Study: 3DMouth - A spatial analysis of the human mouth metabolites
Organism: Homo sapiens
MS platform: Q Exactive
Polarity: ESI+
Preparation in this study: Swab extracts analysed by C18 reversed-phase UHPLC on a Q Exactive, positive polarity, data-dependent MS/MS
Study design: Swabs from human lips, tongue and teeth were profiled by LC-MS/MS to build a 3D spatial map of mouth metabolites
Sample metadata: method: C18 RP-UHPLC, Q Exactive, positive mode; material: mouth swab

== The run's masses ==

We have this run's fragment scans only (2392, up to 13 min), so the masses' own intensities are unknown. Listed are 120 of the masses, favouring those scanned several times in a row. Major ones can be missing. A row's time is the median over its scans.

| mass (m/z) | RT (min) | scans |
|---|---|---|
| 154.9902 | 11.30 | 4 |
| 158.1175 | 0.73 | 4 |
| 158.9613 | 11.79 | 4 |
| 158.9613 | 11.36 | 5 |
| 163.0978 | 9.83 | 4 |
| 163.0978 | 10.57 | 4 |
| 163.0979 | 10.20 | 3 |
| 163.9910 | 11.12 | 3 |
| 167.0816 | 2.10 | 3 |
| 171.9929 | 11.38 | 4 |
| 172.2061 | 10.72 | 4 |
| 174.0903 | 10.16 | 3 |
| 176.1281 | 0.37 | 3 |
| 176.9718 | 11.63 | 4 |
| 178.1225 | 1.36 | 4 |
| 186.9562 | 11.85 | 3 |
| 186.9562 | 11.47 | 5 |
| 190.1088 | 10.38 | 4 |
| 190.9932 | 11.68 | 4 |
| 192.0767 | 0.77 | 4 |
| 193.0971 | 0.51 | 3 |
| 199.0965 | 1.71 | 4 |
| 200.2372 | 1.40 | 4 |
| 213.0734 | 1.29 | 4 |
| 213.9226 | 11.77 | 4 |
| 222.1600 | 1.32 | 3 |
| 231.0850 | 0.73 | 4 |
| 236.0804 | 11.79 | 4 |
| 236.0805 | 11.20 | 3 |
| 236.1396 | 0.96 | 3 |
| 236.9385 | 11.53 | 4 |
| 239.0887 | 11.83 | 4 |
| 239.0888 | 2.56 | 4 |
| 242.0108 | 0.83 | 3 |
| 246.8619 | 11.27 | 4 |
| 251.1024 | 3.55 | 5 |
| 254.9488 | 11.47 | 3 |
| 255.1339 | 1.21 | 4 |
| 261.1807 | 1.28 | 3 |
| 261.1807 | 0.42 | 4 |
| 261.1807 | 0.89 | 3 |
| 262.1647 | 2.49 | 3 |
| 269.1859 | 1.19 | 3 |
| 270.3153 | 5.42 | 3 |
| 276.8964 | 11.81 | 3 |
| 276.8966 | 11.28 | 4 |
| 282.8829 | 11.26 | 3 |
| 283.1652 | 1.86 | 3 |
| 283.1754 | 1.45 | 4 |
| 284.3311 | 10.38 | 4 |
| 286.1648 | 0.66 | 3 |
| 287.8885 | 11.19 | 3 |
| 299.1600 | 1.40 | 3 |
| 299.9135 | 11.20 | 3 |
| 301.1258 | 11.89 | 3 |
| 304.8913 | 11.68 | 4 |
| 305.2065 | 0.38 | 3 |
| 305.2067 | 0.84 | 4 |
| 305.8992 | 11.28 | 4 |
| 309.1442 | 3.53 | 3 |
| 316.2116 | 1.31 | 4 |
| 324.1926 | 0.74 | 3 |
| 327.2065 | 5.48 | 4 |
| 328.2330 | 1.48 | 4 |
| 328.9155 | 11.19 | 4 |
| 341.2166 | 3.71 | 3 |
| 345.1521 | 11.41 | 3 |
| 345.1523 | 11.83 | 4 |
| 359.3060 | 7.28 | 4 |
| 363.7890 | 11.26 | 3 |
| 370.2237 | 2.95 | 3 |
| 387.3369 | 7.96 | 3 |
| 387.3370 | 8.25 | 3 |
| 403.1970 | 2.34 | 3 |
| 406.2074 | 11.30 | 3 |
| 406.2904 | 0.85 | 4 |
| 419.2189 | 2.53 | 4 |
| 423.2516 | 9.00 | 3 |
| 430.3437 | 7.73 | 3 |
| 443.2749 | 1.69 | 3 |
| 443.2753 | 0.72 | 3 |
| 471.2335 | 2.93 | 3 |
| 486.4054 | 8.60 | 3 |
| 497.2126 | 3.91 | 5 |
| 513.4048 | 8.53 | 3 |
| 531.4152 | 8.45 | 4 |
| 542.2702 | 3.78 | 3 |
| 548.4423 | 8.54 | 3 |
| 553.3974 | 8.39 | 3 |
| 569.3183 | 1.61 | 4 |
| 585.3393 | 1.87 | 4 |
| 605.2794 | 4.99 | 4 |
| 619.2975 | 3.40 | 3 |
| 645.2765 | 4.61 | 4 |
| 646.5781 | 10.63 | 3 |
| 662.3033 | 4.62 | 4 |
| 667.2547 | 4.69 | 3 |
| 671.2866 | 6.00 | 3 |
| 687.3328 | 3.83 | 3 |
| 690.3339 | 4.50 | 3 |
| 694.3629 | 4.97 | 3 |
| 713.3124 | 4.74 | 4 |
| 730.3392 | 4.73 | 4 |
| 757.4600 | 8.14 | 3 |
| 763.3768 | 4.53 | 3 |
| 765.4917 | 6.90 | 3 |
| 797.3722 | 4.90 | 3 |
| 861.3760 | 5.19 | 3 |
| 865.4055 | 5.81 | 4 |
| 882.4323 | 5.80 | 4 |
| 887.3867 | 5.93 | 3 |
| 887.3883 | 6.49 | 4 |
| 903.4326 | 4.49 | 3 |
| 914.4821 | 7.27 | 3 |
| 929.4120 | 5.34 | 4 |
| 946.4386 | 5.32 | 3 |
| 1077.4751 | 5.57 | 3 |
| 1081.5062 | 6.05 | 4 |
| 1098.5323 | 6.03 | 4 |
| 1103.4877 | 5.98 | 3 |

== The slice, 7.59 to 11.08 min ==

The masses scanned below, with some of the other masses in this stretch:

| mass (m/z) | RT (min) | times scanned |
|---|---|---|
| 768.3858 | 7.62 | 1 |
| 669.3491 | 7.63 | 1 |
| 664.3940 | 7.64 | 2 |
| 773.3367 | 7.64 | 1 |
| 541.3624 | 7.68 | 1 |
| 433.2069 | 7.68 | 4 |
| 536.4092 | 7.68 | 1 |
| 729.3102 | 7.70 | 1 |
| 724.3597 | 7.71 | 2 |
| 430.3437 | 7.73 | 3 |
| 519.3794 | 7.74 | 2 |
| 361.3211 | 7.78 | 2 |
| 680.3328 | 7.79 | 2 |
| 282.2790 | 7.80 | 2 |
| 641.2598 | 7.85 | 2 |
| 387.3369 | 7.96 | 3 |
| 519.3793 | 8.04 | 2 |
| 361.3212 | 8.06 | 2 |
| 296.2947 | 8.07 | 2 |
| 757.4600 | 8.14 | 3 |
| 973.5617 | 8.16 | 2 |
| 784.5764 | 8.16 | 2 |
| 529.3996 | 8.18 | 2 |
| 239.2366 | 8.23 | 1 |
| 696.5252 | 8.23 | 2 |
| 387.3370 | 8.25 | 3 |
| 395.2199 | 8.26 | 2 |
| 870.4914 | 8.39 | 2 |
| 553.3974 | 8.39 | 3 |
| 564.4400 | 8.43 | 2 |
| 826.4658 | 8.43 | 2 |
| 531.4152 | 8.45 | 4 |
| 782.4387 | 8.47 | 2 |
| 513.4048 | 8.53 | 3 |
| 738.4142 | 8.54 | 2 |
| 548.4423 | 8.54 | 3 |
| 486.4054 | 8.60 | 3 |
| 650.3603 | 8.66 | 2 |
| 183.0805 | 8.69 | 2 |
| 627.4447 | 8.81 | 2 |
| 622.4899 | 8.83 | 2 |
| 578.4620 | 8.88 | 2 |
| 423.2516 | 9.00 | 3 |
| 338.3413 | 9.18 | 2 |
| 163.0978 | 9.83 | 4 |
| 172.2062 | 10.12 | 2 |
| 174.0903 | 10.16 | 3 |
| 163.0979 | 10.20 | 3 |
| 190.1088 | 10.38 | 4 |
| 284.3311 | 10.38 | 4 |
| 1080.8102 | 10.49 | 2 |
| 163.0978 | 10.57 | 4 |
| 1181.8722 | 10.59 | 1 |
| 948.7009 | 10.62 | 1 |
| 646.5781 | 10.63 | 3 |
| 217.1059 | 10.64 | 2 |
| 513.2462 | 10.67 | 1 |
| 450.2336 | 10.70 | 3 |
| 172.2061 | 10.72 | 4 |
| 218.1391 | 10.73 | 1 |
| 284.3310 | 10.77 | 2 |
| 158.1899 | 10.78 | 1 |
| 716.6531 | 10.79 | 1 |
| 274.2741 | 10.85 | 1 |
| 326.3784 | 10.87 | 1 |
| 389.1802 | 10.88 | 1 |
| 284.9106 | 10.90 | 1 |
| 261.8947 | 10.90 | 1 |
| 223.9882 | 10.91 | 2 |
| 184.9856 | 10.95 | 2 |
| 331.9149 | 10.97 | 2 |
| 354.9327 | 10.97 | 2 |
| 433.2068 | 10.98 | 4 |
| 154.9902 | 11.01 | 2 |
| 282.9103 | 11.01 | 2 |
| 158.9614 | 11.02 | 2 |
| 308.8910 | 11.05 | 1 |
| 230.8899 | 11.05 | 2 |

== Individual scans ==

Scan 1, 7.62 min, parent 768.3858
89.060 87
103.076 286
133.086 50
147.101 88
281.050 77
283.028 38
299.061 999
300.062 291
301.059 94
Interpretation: Reads as siloxane background ion. Estimated probability 0.95.

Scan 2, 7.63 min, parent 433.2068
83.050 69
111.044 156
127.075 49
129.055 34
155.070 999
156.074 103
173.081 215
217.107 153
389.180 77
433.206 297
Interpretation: Tentatively 1,4,7,14,17,20-hexaoxacyclohexacosane-8,13,21,26-tetrone, O=C1CCCCC(=O)OCCOCCOC(=O)CCCCC(=O)OCCOCCO1 (C20H32O10, [M+H]+). Estimated probability 0.67. Class: Carboxylic acids and derivatives.
Annotated peaks:
  m/z 83.050 C5H7O+
  m/z 111.044 C6H7O2+
  m/z 127.075 C7H11O2+
  m/z 217.107 C10H17O5+
  m/z 389.180 C18H29O9+ (C2H4O lost)
  m/z 433.206 C20H33O10+ precursor
Candidates for C20H32O10 [M+H]+, with the chance of each:
  67% 1,4,7,14,17,20-hexaoxacyclohexacosane-8,13,21,26-tetrone, O=C1CCCCC(=O)OCCOCCOC(=O)CCCCC(=O)OCCOCCO1
  33% not listed

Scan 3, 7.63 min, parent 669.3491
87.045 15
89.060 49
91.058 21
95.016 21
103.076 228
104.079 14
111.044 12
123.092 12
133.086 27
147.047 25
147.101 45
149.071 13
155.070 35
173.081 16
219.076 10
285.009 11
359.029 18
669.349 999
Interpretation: Ion formula probably C29H58KO14+. Estimated probability 0.66.
Annotated peaks:
  m/z 87.045 C4H7O2+
  m/z 89.060 C4H9O2+
  m/z 103.076 C5H11O2+
  m/z 111.044 C6H7O2+
  m/z 133.086 C6H13O3+
  m/z 147.101 C7H15O3+
  m/z 669.349 C29H58KO14+ precursor
Candidates for C29H58O14 [M+K]+, with the chance of each:
  7% COCCOCCOCCOCCOCCOCCOCCOCCOCCOCCOCCOCC(=O)OC(C)(C)C
  7% C=COCCOCCOCCOCCOCCOCCOCCOCCOCCOCCOCCOCCOCCOC
  3% COCCOCCOCCOCCOCCOCCOCCOCCOCCOCCOCCOCCOC(=O)C(C)C
  83% not listed

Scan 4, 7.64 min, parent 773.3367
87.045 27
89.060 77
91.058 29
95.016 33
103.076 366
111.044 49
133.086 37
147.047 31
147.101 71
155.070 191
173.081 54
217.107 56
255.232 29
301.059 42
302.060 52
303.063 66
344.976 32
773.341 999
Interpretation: Small ions: 89.060 C4H9O2+, 87.045 C4H7O2+. Possible markers: 89.060 (polyethylene glycol unit).

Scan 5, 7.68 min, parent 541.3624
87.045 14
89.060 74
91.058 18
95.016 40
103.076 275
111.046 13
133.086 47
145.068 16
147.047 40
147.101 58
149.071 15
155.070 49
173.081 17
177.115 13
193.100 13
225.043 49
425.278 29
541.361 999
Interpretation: Ion formula probably C26H53O11+. The call may need more than this one scan. Estimated probability 0.59.
Annotated peaks:
  m/z 87.045 C4H7O2+
  m/z 89.060 C4H9O2+
  m/z 103.076 C5H11O2+
  m/z 111.046 C6H7O2+
  m/z 133.086 C6H13O3+
  m/z 147.101 C7H15O3+
  m/z 425.278 C20H41O9+
  m/z 541.361 C26H53O11+ precursor

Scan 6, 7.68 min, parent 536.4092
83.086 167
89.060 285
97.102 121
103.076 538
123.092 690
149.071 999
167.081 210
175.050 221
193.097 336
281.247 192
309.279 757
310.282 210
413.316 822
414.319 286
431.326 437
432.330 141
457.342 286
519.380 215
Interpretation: Small ions: 97.102 C7H13+, 89.060 C4H9O2+, 83.086 C6H11+. Possible markers: 89.060 (polyethylene glycol unit). Tentative formulas, best first: C30H54N3O5+, score 0.26.

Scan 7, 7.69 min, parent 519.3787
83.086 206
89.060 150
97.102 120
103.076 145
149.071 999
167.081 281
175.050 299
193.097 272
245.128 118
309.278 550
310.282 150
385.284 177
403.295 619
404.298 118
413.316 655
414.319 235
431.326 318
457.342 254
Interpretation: Small ions: 97.102 C7H13+, 89.060 C4H9O2+, 83.086 C6H11+. Tentative formulas, best first: C30H51N2O5+, score 0.31.

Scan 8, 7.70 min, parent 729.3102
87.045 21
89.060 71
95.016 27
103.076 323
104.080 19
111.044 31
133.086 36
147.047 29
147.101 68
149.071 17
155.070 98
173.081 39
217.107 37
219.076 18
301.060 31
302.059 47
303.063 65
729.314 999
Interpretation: Small ions: 89.060 C4H9O2+, 87.045 C4H7O2+. Possible markers: 89.060 (polyethylene glycol unit).

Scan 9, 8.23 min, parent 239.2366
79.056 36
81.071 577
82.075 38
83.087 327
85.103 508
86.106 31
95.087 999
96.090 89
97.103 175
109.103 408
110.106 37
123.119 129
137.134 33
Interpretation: Tentatively Palmitic acid, CCCCCCCCCCCCCCCC(=O)O or a related isomer (C16H32O2, [M+H-H2O]+). Estimated probability 0.59.
Annotated peaks:
  m/z 81.071 C6H9+
  m/z 83.087 C6H11+
  m/z 85.103 C6H13+
  m/z 95.087 C7H11+
  m/z 97.103 C7H13+
  m/z 109.103 C8H13+
  m/z 123.119 C9H15+

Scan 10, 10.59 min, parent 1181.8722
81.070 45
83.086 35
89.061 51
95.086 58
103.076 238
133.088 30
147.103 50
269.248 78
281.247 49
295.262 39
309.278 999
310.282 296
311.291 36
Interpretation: Small ions: 95.086 C7H11+, 89.061 C4H9O2+.

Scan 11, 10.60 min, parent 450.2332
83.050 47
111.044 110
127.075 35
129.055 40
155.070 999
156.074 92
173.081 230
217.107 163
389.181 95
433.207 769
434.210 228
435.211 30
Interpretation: Likely 1,4,7,14,17,20-hexaoxacyclohexacosane-8,13,21,26-tetrone, O=C1CCCCC(=O)OCCOCCOC(=O)CCCCC(=O)OCCOCCO1 (C20H32O10, [M+NH4]+). Estimated probability 0.74. Class: Carboxylic acids and derivatives.
Annotated peaks:
  m/z 83.050 C5H7O+
  m/z 111.044 C6H7O2+
  m/z 129.055 C6H9O3+
  m/z 217.107 C10H17O5+
  m/z 389.181 C18H29O9+ (C2H7NO lost)
  m/z 433.207 C20H33O10+ (NH3 lost)
Candidates for C20H32O10 [M+NH4]+, with the chance of each:
  74% 1,4,7,14,17,20-hexaoxacyclohexacosane-8,13,21,26-tetrone, O=C1CCCCC(=O)OCCOCCOC(=O)CCCCC(=O)OCCOCCO1
  26% not listed

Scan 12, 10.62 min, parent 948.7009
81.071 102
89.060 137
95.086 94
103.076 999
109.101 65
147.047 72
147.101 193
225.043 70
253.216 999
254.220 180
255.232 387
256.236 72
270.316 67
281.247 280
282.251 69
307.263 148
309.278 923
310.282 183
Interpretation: Small ions: 95.086 C7H11+, 89.060 C4H9O2+, 81.071 C6H9+.

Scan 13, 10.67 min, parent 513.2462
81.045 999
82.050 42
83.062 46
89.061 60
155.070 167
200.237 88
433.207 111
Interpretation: Small ions: 89.061 C4H9O2+, 81.045 C4H5N2+.

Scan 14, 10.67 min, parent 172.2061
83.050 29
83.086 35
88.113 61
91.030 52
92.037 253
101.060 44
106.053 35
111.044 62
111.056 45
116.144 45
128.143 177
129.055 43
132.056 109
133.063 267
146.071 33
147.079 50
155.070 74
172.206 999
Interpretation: Ion formula probably C11H26N+. This scan alone may not settle the call.

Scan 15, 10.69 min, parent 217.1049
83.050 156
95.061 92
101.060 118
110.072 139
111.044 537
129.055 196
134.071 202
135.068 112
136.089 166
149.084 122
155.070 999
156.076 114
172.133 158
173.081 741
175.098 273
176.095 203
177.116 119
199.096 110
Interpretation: Small ions: 95.061 C5H7N2+. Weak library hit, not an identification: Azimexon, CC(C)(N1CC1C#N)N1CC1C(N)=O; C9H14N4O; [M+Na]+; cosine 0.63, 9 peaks.

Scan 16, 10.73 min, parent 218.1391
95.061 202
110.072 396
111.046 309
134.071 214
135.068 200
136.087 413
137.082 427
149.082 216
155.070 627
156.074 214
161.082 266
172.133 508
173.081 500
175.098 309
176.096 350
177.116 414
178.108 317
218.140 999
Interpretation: Ion formula probably C10H20NO4+. Estimated probability 0.85.
Annotated peaks:
  m/z 111.046 C6H7O2+
  m/z 137.082 C5H13O4+ (C5H7N lost)
  m/z 149.082 C6H13O4+ (C4H7N lost)
  m/z 161.082 C7H13O4+ (C3H7N lost)
  m/z 172.133 C9H18NO2+ (CH2O2 lost)
  m/z 175.098 C8H15O4+ (C2H5N lost)
  m/z 178.108 C7H16NO4+ (C3H4 lost)
  m/z 218.140 C10H20NO4+ precursor

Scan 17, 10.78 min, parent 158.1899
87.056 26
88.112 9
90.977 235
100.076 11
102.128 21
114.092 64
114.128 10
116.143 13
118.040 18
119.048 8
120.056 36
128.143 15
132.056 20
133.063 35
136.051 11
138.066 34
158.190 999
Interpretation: Reads as inorganic or metal-containing ion. This scan alone may not settle the call. Estimated probability 0.77.

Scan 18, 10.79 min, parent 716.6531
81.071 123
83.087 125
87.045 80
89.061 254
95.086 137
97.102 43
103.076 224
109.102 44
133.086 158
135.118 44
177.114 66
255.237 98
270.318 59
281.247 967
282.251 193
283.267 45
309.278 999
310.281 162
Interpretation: Small ions: 95.086 C7H11+, 89.061 C4H9O2+, 87.045 C4H7O2+, 83.087 C6H11+, 81.071 C6H9+. Possible markers: 89.061 (polyethylene glycol unit).

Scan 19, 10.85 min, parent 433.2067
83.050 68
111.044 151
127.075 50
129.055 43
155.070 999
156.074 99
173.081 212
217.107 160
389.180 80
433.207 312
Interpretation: Tentatively 1,4,7,14,17,20-hexaoxacyclohexacosane-8,13,21,26-tetrone, O=C1CCCCC(=O)OCCOCCOC(=O)CCCCC(=O)OCCOCCO1 (C20H32O10, [M+H]+). Estimated probability 0.67. Class: Carboxylic acids and derivatives.
Annotated peaks:
  m/z 83.050 C5H7O+
  m/z 111.044 C6H7O2+
  m/z 127.075 C7H11O2+
  m/z 129.055 C6H9O3+
  m/z 217.107 C10H17O5+
  m/z 389.180 C18H29O9+ (C2H4O lost)
  m/z 433.207 C20H33O10+ precursor
Candidates for C20H32O10 [M+H]+, with the chance of each:
  67% 1,4,7,14,17,20-hexaoxacyclohexacosane-8,13,21,26-tetrone, O=C1CCCCC(=O)OCCOCCOC(=O)CCCCC(=O)OCCOCCO1
  33% not listed

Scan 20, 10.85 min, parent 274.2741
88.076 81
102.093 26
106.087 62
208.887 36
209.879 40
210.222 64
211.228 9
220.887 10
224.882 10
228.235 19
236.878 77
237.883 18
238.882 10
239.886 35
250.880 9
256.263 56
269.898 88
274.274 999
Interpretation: The ion is C16H36NO2+. This scan alone may not settle the call.

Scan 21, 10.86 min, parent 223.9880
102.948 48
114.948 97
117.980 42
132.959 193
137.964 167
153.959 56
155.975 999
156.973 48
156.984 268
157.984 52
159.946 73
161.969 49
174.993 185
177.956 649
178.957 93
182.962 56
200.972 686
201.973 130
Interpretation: Reads as inorganic or metal-containing ion. Estimated probability 0.80.

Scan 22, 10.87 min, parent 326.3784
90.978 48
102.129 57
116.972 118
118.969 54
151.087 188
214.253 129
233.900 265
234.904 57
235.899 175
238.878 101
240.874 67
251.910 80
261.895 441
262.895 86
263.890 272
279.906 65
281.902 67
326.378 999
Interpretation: Ion formula probably C22H48N+. The call may need more than this one scan. Some main peaks are unassigned, so the spectrum may be mixed.

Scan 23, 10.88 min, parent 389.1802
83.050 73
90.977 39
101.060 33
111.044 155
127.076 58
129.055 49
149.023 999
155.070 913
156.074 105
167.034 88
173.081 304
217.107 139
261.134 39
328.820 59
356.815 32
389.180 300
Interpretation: Tentatively 1,4,7,14,17-pentaoxacyclotricosane-8,13,18,23-tetrone, O=C1CCCCC(=O)OCCOC(=O)CCCCC(=O)OCCOCCO1 (C18H28O9, [M+H]+). Estimated probability 0.65.
Annotated peaks:
  m/z 83.050 C5H7O+
  m/z 111.044 C6H7O2+
  m/z 127.076 C7H11O2+
  m/z 129.055 C6H9O3+
  m/z 149.023 C8H5O3+
  m/z 167.034 C8H7O4+
  m/z 217.107 C10H17O5+
  m/z 389.180 C18H29O9+ precursor
Candidates for C18H28O9 [M+H]+, with the chance of each:
  65% 1,4,7,14,17-pentaoxacyclotricosane-8,13,18,23-tetrone, O=C1CCCCC(=O)OCCOC(=O)CCCCC(=O)OCCOCCO1
  35% not listed

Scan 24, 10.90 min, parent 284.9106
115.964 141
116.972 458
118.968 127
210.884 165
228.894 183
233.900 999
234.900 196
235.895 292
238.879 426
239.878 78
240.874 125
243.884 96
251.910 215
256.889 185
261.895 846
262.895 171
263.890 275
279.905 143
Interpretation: Reads as inorganic or metal-containing ion. Estimated probability 0.80.

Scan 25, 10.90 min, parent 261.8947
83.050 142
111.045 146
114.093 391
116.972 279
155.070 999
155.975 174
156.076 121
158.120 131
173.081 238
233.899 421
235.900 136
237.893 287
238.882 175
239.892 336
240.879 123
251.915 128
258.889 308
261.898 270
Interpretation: Reads as inorganic or metal-containing ion. This scan alone may not settle the call. Estimated probability 0.78.

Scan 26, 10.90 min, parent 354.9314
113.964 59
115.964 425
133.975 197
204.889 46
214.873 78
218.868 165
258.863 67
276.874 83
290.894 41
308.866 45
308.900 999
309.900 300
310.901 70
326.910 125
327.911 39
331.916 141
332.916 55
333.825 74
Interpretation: Reads as inorganic or metal-containing ion. Estimated probability 0.80.

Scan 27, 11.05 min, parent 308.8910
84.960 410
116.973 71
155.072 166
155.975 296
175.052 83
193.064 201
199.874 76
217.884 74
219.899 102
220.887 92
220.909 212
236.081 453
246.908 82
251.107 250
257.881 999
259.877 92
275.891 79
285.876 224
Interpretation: Reads as inorganic or metal-containing ion. Estimated probability 0.80.

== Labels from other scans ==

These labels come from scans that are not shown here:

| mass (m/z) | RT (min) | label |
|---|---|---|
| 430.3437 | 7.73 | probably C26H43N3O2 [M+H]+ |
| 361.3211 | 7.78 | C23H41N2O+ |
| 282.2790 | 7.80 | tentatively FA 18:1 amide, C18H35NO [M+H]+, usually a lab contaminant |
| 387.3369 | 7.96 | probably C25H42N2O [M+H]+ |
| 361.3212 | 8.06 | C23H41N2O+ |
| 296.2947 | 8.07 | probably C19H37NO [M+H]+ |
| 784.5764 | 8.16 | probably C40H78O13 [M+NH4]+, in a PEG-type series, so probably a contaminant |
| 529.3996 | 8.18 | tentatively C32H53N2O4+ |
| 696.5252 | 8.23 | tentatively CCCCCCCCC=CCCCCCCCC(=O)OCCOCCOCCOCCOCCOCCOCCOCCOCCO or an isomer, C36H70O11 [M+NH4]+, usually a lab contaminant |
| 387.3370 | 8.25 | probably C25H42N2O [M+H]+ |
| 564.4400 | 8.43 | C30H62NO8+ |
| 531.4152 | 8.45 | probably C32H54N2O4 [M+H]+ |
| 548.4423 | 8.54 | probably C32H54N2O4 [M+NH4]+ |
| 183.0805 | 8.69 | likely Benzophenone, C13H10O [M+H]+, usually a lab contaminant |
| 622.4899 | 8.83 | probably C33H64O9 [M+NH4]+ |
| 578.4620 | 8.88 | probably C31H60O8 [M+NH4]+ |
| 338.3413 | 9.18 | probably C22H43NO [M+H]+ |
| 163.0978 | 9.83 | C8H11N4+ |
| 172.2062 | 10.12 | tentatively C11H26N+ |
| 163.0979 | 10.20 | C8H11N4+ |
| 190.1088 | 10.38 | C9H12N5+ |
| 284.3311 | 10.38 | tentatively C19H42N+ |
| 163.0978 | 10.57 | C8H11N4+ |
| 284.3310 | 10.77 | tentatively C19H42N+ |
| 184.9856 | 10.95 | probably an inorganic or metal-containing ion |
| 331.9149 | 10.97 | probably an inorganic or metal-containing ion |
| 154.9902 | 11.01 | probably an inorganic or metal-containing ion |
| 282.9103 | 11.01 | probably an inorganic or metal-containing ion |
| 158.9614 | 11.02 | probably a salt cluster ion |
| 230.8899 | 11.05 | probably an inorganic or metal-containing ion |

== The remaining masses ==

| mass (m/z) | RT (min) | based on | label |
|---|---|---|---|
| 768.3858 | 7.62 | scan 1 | probably a siloxane background ion, in a PEG-type series, so probably a contaminant |
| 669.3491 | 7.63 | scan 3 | tentatively C29H58KO14+ |
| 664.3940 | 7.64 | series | likely a PEG-type polymer or detergent, one of a series 44.026 Da apart in neutral mass |
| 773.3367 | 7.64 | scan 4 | unlabelled |
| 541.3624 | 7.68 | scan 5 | tentatively C26H53O11+ |
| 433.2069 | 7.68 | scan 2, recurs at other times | tentatively 1,4,7,14,17,20-hexaoxacyclohexacosane-8,13,21,26-tetrone, C20H32O10 [M+H]+, usually a lab contaminant (perhaps background, or a peak's tail) |
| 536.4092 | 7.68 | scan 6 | unlabelled |
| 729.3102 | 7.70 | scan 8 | unlabelled |
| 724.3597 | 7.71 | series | likely a PEG-type polymer or detergent, one of a series 44.026 Da apart in neutral mass |
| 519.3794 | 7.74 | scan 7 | unlabelled |
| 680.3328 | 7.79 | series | likely a PEG-type polymer or detergent, one of a series 44.026 Da apart in neutral mass |
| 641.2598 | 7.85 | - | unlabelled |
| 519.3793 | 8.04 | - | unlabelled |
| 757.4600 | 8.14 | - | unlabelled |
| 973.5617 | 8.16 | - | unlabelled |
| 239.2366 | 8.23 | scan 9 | tentatively Palmitic acid or an isomer, C16H32O2 [M+H-H2O]+ |
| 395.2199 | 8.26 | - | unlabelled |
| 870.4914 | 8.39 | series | likely a PEG-type polymer or detergent, one of a series 44.026 Da apart in neutral mass |
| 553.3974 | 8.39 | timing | probably [M+Na]+ of the molecule that gives 531.4152 (C32H54N2O4) |
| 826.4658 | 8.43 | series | likely a PEG-type polymer or detergent, one of a series 44.026 Da apart in neutral mass |
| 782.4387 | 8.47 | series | likely a PEG-type polymer or detergent, one of a series 44.026 Da apart in neutral mass |
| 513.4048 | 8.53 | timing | probably [M+H-H2O]+ of the molecule that gives 548.4423 (C32H54N2O4) |
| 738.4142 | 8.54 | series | likely a PEG-type polymer or detergent, one of a series 44.026 Da apart in neutral mass |
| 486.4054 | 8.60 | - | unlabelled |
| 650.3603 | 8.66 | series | likely a PEG-type polymer or detergent, one of a series 44.026 Da apart in neutral mass |
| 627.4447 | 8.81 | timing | probably [M+Na]+ of the molecule that gives 622.4899 (C33H64O9) |
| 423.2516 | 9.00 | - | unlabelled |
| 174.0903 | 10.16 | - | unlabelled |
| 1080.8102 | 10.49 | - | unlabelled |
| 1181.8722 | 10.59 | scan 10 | unlabelled |
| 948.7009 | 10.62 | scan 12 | unlabelled |
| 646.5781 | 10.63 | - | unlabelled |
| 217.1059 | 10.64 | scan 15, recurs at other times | unlabelled (perhaps background, or a peak's tail) |
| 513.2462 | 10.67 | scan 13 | unlabelled |
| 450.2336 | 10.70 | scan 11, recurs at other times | likely 1,4,7,14,17,20-hexaoxacyclohexacosane-8,13,21,26-tetrone, C20H32O10 [M+NH4]+, usually a lab contaminant (perhaps background, or a peak's tail) |
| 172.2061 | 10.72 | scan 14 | tentatively C11H26N+ |
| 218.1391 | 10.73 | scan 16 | tentatively C10H20NO4+ |
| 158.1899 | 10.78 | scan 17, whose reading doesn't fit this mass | unlabelled |
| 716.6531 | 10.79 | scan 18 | unlabelled |
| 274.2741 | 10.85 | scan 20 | probably C16H36NO2+ |
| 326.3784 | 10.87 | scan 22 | tentatively C22H48N+ (the spectrum may be mixed) |
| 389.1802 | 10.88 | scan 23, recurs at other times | tentatively 1,4,7,14,17-pentaoxacyclotricosane-8,13,18,23-tetrone, C18H28O9 [M+H]+, usually a lab contaminant (perhaps background, or a peak's tail) |
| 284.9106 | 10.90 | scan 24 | probably an inorganic or metal-containing ion |
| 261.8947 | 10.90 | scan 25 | probably an inorganic or metal-containing ion |
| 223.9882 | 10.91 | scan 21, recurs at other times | probably an inorganic or metal-containing ion (perhaps background, or a peak's tail) |
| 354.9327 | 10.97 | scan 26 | probably an inorganic or metal-containing ion |
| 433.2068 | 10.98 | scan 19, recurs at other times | tentatively 1,4,7,14,17,20-hexaoxacyclohexacosane-8,13,21,26-tetrone, C20H32O10 [M+H]+, usually a lab contaminant (perhaps background, or a peak's tail) |
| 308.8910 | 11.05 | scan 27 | probably an inorganic or metal-containing ion |

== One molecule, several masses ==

- At 8.45 min, 2 masses probably come from one molecule, C32H54N2O4: 531.4152 [M+H]+ and 553.3974 [M+Na]+.
- At 8.54 min, 2 masses probably come from one molecule, C32H54N2O4: 548.4423 [M+NH4]+ and 513.4048 [M+H-H2O]+.
- At 8.83 min, 2 masses probably come from one molecule, C33H64O9: 622.4899 [M+NH4]+ and 627.4447 [M+Na]+.